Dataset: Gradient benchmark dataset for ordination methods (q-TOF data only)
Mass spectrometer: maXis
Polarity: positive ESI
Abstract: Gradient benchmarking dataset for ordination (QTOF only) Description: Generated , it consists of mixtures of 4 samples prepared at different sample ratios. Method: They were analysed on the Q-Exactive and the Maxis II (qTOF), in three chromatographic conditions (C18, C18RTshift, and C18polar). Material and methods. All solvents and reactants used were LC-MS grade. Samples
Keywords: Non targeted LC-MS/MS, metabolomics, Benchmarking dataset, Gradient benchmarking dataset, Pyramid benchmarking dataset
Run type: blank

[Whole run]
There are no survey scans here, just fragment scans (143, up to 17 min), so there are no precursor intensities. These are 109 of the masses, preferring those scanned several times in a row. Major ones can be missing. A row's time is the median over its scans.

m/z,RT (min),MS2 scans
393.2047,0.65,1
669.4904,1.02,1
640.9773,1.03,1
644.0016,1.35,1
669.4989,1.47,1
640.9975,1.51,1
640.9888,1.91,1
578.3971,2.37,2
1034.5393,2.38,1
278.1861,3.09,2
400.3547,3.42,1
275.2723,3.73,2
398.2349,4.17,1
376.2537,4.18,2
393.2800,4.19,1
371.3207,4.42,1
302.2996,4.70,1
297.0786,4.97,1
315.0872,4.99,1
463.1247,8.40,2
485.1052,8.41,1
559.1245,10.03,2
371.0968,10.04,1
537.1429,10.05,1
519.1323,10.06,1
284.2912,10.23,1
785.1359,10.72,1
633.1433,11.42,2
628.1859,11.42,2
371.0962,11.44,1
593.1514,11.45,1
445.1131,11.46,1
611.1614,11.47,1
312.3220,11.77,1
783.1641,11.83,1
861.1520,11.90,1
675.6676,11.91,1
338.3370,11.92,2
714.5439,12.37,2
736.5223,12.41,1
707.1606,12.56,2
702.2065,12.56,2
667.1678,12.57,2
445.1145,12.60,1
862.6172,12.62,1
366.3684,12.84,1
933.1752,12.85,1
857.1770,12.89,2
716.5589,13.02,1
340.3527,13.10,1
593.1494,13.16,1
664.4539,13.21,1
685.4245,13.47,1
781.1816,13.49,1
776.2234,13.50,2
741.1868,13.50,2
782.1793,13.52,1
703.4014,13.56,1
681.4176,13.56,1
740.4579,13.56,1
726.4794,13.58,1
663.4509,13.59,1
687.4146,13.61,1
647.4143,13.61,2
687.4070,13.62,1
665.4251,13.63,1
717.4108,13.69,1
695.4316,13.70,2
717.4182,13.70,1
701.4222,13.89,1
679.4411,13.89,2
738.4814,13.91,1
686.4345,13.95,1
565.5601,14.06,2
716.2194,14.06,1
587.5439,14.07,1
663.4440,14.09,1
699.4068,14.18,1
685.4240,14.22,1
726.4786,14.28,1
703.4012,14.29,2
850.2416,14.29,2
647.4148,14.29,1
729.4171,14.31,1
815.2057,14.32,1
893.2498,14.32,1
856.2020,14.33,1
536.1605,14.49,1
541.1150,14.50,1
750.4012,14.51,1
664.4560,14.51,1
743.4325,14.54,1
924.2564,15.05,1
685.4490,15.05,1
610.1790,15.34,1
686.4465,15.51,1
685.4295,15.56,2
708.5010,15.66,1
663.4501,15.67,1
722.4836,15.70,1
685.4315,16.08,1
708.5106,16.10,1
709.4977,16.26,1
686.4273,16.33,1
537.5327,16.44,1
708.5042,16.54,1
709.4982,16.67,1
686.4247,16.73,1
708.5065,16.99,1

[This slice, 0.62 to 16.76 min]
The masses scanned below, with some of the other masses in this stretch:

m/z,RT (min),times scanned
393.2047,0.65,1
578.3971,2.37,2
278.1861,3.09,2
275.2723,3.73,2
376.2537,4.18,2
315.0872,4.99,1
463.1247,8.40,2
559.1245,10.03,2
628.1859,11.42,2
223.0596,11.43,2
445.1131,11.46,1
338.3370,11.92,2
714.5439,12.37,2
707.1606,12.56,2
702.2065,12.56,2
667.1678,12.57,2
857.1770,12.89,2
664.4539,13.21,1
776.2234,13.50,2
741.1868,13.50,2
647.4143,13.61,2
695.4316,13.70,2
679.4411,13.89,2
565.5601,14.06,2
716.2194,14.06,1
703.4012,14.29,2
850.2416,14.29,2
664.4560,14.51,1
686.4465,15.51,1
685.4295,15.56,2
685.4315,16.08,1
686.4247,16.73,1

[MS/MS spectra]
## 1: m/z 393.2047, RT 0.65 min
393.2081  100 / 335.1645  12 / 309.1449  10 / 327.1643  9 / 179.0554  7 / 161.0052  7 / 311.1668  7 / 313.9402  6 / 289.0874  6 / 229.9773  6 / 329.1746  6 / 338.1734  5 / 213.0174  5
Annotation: Tentatively CC1COCCN1c1cc(C2(O)CC3CCC(C2)O3)c2cnn(-c3ccn[nH]3)c2n1 (C21H26N6O3, [M+H-H2O]+).

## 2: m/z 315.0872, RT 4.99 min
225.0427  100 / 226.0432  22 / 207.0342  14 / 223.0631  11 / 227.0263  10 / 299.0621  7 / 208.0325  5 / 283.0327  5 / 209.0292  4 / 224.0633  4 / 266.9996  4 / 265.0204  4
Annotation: Reads as siloxane background ion.

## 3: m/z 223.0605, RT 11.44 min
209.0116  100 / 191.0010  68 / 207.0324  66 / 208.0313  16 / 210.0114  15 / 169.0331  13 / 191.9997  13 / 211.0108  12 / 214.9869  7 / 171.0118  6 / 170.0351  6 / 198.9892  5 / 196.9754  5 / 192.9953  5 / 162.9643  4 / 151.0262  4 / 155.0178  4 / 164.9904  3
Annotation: Ion formula probably C11H11O5+. May be an in-source fragment. Some main peaks are unassigned, so the spectrum may be mixed.

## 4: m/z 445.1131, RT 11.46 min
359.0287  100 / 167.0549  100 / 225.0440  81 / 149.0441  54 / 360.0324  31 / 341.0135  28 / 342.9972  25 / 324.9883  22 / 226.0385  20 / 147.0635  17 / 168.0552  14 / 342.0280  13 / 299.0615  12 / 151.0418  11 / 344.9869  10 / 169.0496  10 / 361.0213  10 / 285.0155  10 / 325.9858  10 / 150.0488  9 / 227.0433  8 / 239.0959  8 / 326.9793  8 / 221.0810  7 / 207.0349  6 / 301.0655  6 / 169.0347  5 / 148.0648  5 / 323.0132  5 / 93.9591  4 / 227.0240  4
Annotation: Reads as siloxane background ion.

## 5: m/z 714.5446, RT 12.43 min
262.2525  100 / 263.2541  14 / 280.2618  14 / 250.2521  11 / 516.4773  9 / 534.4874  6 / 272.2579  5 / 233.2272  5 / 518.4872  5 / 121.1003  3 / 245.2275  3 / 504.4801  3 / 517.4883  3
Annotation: Peaks explained: 280.2618 C18H34NO+, 262.2525 C18H32N+. Ion C40H76NO9+, likely [M+H]+ of C40H75NO9; structure open. Likely class: Sphingolipids.

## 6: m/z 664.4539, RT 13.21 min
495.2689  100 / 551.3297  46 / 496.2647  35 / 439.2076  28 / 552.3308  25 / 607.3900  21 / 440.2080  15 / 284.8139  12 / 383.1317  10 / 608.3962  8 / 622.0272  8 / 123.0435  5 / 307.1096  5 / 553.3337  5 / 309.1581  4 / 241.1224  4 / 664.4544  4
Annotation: Ion formula probably C42H64O4P+. The selected precursor is its M+1 isotope peak.

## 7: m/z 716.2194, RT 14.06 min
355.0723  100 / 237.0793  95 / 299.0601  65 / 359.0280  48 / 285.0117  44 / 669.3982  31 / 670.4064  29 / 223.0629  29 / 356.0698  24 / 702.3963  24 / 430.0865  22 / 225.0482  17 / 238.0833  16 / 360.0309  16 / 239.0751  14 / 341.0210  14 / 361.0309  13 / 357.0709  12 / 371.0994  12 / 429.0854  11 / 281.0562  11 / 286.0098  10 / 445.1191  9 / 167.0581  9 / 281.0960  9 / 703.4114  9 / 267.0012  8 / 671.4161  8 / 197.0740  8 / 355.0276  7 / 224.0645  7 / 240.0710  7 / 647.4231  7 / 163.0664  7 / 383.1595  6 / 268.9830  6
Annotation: Reads as siloxane background ion.

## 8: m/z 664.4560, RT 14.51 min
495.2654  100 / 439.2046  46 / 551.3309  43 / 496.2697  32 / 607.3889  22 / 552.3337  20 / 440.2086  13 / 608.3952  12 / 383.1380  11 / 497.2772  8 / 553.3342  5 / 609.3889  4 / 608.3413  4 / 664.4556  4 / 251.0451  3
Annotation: Tentatively Tris(2,4-di-tert-butylphenyl)phosphate, CC(C)(C)c1ccc(OP(=O)(Oc2ccc(C(C)(C)C)cc2C(C)(C)C)Oc2ccc(C(C)(C)C)cc2C(C)(C)C)c(C(C)(C)C)c1 (C42H63O4P, [M+H]+). The selected precursor is its M+1 isotope peak.

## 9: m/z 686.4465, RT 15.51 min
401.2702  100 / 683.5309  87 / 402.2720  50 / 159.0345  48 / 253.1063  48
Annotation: Ion formula probably C37H66O9P+.

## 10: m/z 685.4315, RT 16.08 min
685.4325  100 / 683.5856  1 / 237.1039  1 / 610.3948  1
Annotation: Ion formula probably C42H63NaO4P+. This ion alone may not settle the call.

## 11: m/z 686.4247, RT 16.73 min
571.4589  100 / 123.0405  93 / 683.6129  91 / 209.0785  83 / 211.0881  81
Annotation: Ion formula probably C44H57NNaO4+. This ion alone may not settle the call.

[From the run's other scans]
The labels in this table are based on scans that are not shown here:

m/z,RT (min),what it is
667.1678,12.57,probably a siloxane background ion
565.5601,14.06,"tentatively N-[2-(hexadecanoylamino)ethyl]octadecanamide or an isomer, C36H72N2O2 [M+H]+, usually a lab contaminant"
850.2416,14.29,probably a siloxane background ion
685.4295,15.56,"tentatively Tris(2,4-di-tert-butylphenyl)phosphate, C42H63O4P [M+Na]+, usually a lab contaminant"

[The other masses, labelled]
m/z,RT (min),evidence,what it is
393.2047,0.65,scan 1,"tentatively CC1COCCN1c1cc(C2(O)CC3CCC(C2)O3)c2cnn(-c3ccn[nH]3)c2n1, C21H26N6O3 [M+H-H2O]+"
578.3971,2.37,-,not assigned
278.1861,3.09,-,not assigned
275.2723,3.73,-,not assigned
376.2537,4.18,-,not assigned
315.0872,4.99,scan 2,probably a siloxane background ion
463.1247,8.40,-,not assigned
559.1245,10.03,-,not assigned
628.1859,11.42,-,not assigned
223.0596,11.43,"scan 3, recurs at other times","tentatively C11H11O5+ (the spectrum may be mixed) (perhaps background, or a peak's tail)"
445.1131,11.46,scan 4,probably a siloxane background ion
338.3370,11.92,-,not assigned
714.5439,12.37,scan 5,probably C40H75NO9 [M+H]+
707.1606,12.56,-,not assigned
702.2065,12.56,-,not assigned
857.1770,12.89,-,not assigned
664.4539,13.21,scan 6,perhaps an isotope peak of C42H64O4P+
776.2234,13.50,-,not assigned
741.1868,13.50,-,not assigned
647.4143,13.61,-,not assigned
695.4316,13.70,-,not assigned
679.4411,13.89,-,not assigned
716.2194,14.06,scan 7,probably a siloxane background ion
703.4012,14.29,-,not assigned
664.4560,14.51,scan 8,perhaps an isotope peak of C42H64O4P+
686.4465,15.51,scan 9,perhaps an isotope peak of C37H66O9P+
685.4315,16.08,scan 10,tentatively C42H63NaO4P+
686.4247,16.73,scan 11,tentatively C44H57NNaO4+